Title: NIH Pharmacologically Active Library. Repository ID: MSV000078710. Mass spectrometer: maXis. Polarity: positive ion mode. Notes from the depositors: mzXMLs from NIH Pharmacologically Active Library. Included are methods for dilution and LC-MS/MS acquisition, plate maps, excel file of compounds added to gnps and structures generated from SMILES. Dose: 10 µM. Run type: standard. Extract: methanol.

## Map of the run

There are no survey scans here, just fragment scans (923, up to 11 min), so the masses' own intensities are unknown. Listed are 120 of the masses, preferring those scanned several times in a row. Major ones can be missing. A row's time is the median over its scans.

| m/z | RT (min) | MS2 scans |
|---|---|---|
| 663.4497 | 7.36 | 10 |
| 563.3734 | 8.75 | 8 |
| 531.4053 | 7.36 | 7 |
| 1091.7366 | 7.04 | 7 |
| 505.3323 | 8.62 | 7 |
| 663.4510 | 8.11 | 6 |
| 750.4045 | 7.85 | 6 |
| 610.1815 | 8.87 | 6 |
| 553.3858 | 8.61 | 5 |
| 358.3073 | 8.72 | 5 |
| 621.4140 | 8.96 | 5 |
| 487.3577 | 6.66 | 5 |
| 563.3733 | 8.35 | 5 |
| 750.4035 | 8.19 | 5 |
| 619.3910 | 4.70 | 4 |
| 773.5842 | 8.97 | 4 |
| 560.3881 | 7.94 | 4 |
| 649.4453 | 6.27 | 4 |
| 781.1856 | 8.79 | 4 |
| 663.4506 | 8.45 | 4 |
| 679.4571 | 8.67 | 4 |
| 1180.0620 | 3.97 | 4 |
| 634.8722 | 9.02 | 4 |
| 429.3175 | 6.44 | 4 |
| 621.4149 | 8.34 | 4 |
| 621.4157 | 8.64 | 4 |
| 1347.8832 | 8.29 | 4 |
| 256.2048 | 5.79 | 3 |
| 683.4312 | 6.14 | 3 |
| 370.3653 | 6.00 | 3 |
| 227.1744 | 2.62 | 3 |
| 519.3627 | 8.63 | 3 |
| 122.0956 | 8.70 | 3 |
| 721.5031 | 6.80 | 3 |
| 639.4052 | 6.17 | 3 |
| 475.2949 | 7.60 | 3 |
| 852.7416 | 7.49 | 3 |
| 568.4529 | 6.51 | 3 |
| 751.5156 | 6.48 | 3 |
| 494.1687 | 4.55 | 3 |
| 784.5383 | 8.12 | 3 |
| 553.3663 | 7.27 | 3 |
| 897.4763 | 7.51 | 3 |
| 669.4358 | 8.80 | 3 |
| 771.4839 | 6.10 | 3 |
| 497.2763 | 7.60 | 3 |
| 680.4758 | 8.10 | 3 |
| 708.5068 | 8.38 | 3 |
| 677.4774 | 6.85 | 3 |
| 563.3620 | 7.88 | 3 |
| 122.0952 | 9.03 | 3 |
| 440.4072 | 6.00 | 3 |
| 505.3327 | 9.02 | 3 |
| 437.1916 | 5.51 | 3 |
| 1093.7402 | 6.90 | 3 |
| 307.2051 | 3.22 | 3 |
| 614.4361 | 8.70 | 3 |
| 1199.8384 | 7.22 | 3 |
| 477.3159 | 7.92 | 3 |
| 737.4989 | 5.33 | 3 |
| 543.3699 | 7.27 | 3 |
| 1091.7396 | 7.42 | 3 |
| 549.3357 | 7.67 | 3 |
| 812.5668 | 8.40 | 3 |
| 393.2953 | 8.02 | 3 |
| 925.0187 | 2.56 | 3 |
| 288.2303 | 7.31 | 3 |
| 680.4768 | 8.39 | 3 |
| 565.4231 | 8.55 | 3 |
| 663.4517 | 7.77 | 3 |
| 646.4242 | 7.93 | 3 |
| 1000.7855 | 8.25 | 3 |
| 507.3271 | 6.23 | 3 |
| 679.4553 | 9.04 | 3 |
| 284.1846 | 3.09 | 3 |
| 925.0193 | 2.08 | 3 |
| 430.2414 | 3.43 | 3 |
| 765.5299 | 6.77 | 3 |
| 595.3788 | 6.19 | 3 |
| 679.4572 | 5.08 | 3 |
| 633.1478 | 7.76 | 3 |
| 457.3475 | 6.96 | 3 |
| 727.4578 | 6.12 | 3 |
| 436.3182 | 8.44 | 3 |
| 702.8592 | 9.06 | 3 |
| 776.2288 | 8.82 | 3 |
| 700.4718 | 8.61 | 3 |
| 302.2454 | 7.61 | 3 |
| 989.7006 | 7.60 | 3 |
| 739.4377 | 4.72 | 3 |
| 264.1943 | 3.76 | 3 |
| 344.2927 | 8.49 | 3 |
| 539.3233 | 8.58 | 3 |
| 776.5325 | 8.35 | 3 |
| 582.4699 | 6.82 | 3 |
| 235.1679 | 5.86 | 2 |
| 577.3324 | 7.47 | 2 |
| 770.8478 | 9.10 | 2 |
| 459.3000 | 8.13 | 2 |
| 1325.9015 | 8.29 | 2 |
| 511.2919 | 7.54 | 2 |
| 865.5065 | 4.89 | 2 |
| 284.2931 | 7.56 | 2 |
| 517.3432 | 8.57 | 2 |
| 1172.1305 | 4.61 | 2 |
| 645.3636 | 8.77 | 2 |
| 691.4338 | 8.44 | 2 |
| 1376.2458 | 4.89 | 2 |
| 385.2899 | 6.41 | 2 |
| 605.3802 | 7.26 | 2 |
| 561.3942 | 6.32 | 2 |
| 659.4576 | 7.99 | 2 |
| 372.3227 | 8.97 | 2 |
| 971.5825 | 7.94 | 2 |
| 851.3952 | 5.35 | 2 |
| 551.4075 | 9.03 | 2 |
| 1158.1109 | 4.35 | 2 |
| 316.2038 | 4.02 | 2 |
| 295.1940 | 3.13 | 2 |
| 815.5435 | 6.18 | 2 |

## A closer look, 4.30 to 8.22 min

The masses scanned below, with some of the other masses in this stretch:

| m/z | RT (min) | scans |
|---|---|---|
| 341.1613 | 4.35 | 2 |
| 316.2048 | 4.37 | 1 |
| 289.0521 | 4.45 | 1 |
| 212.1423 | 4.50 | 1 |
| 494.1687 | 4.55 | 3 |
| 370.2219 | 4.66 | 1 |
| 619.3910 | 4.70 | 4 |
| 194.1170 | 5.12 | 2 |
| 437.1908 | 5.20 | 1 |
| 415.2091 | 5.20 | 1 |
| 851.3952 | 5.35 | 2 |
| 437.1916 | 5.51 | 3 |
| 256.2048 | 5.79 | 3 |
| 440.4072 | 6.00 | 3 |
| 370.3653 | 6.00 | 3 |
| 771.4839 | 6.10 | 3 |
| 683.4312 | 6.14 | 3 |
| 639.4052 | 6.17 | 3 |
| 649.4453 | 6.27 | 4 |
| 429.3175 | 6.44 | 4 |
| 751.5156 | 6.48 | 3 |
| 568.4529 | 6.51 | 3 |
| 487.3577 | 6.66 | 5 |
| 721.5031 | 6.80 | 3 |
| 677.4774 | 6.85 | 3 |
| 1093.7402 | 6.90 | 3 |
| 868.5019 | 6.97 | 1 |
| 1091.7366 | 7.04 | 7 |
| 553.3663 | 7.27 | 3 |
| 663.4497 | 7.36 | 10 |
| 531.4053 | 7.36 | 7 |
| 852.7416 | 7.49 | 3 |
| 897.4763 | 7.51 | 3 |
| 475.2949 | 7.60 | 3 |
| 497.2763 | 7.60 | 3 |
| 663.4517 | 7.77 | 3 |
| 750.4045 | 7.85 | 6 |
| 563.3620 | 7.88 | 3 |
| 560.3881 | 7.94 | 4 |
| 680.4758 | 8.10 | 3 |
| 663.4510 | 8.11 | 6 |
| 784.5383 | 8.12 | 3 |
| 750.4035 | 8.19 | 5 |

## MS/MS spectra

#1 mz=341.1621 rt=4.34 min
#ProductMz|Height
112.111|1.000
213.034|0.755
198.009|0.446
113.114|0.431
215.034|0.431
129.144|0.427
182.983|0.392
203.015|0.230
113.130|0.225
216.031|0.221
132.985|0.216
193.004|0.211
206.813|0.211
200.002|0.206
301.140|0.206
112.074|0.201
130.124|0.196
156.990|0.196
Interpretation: Tentatively Eticlopride, CCc1cc(Cl)c(OC)c(C(=O)NCC2CCCN2CC)c1O (C17H25ClN2O3, [M+H]+).

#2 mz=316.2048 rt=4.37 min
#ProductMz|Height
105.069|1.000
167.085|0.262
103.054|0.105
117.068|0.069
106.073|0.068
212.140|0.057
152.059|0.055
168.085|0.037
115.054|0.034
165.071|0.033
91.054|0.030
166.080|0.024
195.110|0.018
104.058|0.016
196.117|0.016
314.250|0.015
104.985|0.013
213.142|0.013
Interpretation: The ion is C23H26N+. Class: Benzene and substituted derivatives.
Fragment ions:
- 103.054 = C8H7+
- 105.069 = C8H9+
- 117.068 = C9H9+
- 167.085 = C13H11+

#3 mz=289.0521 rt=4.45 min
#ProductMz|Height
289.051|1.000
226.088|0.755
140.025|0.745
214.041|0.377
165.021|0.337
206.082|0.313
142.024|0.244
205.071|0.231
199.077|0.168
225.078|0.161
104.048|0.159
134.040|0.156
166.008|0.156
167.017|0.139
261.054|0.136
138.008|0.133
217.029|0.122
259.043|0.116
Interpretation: Norfludiazepam, O=C1CN=C(c2ccccc2F)c2cc(Cl)ccc2N1; C15H10ClFN2O, [M+H]+. No standard was run. Class: Benzodiazepines.
Chance of each structure for C15H10ClFN2O [M+H]+:
- 99% Norfludiazepam, O=C1CN=C(c2ccccc2F)c2cc(Cl)ccc2N1
- 1% not listed
Fragment ions:
- 104.048 = C7H6N+
- 134.040 = C8H5FN+
- 138.008 = C7H5ClN+
- 140.025 = C7H7ClN+
- 259.043 = C14H9ClFN2+
- 289.051 = C15H11ClFN2O+ precursor

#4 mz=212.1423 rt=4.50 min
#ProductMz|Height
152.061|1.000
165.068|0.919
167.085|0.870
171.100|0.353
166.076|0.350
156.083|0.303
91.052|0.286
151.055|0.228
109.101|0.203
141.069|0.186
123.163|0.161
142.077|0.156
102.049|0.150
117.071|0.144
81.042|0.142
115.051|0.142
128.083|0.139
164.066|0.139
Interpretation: Likely formula C15H17N ([M+H]+, ion C15H18N+). Some main peaks are unassigned, so the spectrum may be mixed.

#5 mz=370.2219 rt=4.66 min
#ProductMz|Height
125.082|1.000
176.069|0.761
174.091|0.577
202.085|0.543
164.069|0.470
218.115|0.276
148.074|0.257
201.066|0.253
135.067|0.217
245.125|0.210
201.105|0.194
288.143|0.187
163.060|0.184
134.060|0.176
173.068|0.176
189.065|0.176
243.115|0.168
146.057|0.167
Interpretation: The ion is C20H28N5O2+.
Fragment ions:
- 125.082 = C5H9N4+
- 134.060 = C8H8NO+
- 135.067 = C6H7N4+
- 163.060 = C7H7N4O+
- 174.091 = C11H12NO+
- 176.069 = C10H10NO2+
- 189.065 = C10H9N2O2+
- 201.066 = C11H9N2O2+
- 202.085 = C12H12NO2+
- 288.143 = C14H18N5O2+

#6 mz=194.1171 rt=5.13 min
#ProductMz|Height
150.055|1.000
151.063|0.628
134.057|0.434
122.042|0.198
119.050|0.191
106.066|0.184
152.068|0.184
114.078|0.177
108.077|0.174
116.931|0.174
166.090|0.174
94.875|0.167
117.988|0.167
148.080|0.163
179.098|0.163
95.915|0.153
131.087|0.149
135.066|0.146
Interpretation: [M+H]+ of C11H15NO2; a weak lead is Ethyl 4-(dimethylamino)benzoate, CCOC(=O)c1ccc(N(C)C)cc1 or something close to it. Some main peaks are unassigned, so the spectrum may be mixed.

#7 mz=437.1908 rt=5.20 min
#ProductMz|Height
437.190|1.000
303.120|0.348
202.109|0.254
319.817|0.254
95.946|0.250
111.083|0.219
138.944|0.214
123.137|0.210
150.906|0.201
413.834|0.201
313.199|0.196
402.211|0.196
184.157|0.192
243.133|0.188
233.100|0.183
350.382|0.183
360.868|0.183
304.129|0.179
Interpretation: Tentative composition C24H30NaO6+. Another ion of the same compound would help confirm this. Some main peaks are unassigned, so the spectrum may be mixed.

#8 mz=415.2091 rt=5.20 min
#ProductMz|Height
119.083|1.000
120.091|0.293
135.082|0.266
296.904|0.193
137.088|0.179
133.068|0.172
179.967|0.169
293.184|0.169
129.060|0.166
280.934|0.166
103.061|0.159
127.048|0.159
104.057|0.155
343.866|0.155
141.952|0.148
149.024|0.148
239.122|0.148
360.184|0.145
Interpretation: The ion is C22H32NaO6+. Some main peaks are unassigned, so the spectrum may be mixed.

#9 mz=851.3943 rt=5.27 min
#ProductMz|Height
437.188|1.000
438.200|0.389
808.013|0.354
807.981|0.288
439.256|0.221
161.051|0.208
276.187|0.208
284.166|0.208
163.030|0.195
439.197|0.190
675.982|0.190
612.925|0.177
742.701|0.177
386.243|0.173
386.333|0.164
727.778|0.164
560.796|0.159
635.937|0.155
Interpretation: Tentative composition C48H60NaO12+. A better scan would help confirm this. Some main peaks are unassigned, so the spectrum may be mixed.

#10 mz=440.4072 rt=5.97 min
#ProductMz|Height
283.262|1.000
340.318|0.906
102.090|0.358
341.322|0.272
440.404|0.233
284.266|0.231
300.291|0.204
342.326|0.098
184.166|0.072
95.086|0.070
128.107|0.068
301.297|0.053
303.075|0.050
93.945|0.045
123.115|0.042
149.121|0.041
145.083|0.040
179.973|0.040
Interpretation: Likely formula C27H53NO3 ([M+H]+, ion C27H54NO3+). Class: Fatty Acyls.
Chance of each structure for C27H53NO3 [M+H]+:
- 21% CCCCCCCCCCCCCCCC(=O)OCCN1C(C)(C)CC(O)CC1(C)C (in silico)
- 79% not listed
Fragment ions:
- 95.086 = C7H11+
- 102.090 = C5H12NO+
- 123.115 = C9H15+
- 128.107 = C7H14NO+
- 283.262 = C18H35O2+
- 300.291 = C18H38NO2+
- 340.318 = C21H42NO2+
- 440.404 = C27H54NO3+ precursor

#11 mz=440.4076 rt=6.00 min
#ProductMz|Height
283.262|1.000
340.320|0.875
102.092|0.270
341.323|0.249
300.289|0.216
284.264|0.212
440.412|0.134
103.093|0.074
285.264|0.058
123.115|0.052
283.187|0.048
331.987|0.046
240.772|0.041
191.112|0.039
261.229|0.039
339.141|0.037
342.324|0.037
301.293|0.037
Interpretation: Likely formula C27H53NO3 ([M+H]+, ion C27H54NO3+). Class: Fatty Acyls.
Chance of each structure for C27H53NO3 [M+H]+:
- 21% CCCCCCCCCCCCCCCC(=O)OCCN1C(C)(C)CC(O)CC1(C)C (in silico)
- 79% not listed
Fragment ions:
- 102.092 = C5H12NO+
- 123.115 = C9H15+
- 283.262 = C18H35O2+
- 300.289 = C18H38NO2+
- 340.320 = C21H42NO2+
- 440.412 = C27H54NO3+ precursor

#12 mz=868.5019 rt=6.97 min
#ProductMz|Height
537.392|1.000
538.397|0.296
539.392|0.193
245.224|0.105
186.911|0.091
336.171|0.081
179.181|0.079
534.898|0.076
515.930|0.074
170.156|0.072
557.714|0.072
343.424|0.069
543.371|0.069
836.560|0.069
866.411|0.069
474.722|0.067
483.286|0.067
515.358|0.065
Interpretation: Tentative composition C45H74NO15+. A better scan would help confirm this.
Fragment ions:
- 179.181 = C13H23+
- 245.224 = C18H29+
- 515.358 = C28H51O8+
- 539.392 = C31H55O7+

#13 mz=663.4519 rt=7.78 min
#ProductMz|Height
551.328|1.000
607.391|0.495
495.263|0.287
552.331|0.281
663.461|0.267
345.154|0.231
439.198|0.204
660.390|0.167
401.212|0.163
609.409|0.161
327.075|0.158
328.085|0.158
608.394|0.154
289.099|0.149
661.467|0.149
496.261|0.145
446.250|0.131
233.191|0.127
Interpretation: The ion is C42H64O4P+.
Chance of each structure for C42H63O4P [M+H]+:
- 22% Tris(2,4-di-tert-butylphenyl)phosphate, CC(C)(C)c1ccc(OP(=O)(Oc2ccc(C(C)(C)C)cc2C(C)(C)C)Oc2ccc(C(C)(C)C)cc2C(C)(C)C)c(C(C)(C)C)c1
- 7% tris(2,6-ditert-butylphenyl) phosphate, CC(C)(C)c1cccc(C(C)(C)C)c1OP(=O)(Oc1c(C(C)(C)C)cccc1C(C)(C)C)Oc1c(C(C)(C)C)cccc1C(C)(C)C
- 3% tris(2,5-ditert-butylphenyl) phosphate, CC(C)(C)c1ccc(C(C)(C)C)c(OP(=O)(Oc2cc(C(C)(C)C)ccc2C(C)(C)C)Oc2cc(C(C)(C)C)ccc2C(C)(C)C)c1
- 68% not listed
Fragment ions:
- 233.191 = C16H25O+
- 327.075 = C18H16O4P+
- 439.198 = C26H32O4P+
- 495.263 = C30H40O4P+
- 551.328 = C34H48O4P+
- 607.391 = C38H56O4P+
- 609.409 = C38H58O4P+

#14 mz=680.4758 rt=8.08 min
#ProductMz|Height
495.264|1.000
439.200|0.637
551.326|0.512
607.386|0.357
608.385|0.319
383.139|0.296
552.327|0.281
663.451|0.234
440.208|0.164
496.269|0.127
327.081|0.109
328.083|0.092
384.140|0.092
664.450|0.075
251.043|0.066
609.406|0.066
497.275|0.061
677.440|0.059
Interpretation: The ion is C42H67NO4P+. Class: Organic phosphoric acids and derivatives.
Fragment ions:
- 383.139 = C22H24O4P+
- 439.200 = C26H32O4P+
- 495.264 = C30H40O4P+
- 497.275 = C30H42O4P+
- 551.326 = C34H48O4P+
- 552.327 = C33H47NO4P+
- 607.386 = C38H56O4P+
- 608.385 = C37H55NO4P+
- 609.406 = C38H58O4P+
- 663.451 = C42H64O4P+
- 664.450 = C41H63NO4P+

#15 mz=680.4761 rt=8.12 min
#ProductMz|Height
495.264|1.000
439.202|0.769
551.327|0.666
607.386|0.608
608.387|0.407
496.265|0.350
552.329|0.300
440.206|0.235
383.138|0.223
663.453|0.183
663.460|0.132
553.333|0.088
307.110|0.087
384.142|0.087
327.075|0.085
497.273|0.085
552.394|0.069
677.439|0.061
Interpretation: The ion is C42H67NO4P+. Class: Organic phosphoric acids and derivatives.
Fragment ions:
- 327.075 = C18H16O4P+
- 383.138 = C22H24O4P+
- 439.202 = C26H32O4P+
- 495.264 = C30H40O4P+
- 551.327 = C34H48O4P+
- 607.386 = C38H56O4P+
- 608.387 = C37H55NO4P+
- 663.453 = C42H64O4P+

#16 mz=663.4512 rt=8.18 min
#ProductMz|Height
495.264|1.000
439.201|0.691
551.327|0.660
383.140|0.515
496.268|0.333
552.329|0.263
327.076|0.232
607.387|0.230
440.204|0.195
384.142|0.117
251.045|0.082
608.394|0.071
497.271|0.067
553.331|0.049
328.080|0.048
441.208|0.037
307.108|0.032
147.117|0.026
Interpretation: [M+H]+ of C42H63O4P, probably Tris(2,4-di-tert-butylphenyl)phosphate, CC(C)(C)c1ccc(OP(=O)(Oc2ccc(C(C)(C)C)cc2C(C)(C)C)Oc2ccc(C(C)(C)C)cc2C(C)(C)C)c(C(C)(C)C)c1. Class: Organic phosphoric acids and derivatives.
Chance of each structure for C42H63O4P [M+H]+:
- 84% Tris(2,4-di-tert-butylphenyl)phosphate, CC(C)(C)c1ccc(OP(=O)(Oc2ccc(C(C)(C)C)cc2C(C)(C)C)Oc2ccc(C(C)(C)C)cc2C(C)(C)C)c(C(C)(C)C)c1
- 16% not listed
Fragment ions:
- 251.045 = C12H12O4P+
- 383.140 = C22H24O4P+
- 439.201 = C26H32O4P+
- 495.264 = C30H40O4P+
- 551.327 = C34H48O4P+
- 607.387 = C38H56O4P+

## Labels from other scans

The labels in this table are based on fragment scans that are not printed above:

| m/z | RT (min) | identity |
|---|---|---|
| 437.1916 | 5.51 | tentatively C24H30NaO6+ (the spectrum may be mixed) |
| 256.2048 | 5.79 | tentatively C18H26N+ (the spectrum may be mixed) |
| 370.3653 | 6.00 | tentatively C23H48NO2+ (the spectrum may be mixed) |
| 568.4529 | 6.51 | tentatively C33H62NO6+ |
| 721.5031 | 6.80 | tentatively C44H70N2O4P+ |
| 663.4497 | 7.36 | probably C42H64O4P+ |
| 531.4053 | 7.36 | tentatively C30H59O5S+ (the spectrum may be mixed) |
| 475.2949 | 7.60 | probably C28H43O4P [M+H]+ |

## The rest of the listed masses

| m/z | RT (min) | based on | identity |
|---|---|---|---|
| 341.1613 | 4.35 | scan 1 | tentatively Eticlopride, C17H25ClN2O3 [M+H]+ |
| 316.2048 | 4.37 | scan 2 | C23H26N+ |
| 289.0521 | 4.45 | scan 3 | Norfludiazepam, C15H10ClFN2O [M+H]+ |
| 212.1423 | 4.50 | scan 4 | probably C15H17N [M+H]+ (the spectrum may be mixed) |
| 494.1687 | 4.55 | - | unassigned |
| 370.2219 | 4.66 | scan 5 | C20H28N5O2+ |
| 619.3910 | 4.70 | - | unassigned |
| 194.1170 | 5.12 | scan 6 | tentatively Ethyl 4-(dimethylamino)benzoate or an isomer, C11H15NO2 [M+H]+ (the spectrum may be mixed) |
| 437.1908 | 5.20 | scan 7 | tentatively C24H30NaO6+ (the spectrum may be mixed) |
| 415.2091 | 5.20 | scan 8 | probably C22H32NaO6+ (the spectrum may be mixed) |
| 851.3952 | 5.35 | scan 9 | tentatively C48H60NaO12+ (the spectrum may be mixed) |
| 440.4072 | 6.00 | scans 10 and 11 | probably C27H53NO3 [M+H]+ |
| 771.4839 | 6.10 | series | likely an ethoxylated polymer, one of a series with steps of C2H4O |
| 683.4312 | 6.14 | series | likely an ethoxylated polymer, one of a series with steps of C2H4O |
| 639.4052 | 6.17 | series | likely an ethoxylated polymer, one of a series with steps of C2H4O |
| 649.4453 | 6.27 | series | likely an ethoxylated polymer, one of a series with steps of C2H4O |
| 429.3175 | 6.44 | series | likely an ethoxylated polymer, one of a series with steps of C2H4O |
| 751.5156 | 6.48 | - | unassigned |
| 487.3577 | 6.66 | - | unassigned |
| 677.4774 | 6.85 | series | likely an ethoxylated polymer, one of a series with steps of C2H4O |
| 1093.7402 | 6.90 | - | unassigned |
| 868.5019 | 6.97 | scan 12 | tentatively C45H74NO15+ |
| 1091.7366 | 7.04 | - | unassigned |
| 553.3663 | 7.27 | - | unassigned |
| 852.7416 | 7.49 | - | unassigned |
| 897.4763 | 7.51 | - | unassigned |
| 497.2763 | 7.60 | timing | probably [M+Na]+ of the molecule that gives 475.2949 (C28H43O4P) |
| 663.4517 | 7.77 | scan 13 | C42H64O4P+ |
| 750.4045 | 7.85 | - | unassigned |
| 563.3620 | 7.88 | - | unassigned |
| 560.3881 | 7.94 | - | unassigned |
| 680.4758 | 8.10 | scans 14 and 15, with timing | probably [M+NH4]+ of the molecule that gives 663.4510 (likely Tris(2,4-di-tert-butylphenyl)phosphate), usually a lab contaminant |
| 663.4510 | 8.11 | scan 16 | likely Tris(2,4-di-tert-butylphenyl)phosphate, C42H63O4P [M+H]+, usually a lab contaminant |
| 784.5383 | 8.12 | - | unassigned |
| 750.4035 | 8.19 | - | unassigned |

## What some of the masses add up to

- At 7.60 min, 2 masses probably come from one molecule, C28H43O4P: 475.2949 [M+H]+ and 497.2763 [M+Na]+.
- At 8.11 min, 2 masses probably come from one molecule, likely Tris(2,4-di-tert-butylphenyl)phosphate (C42H63O4P), usually a lab contaminant: 663.4510 [M+H]+ and 680.4758 [M+NH4]+.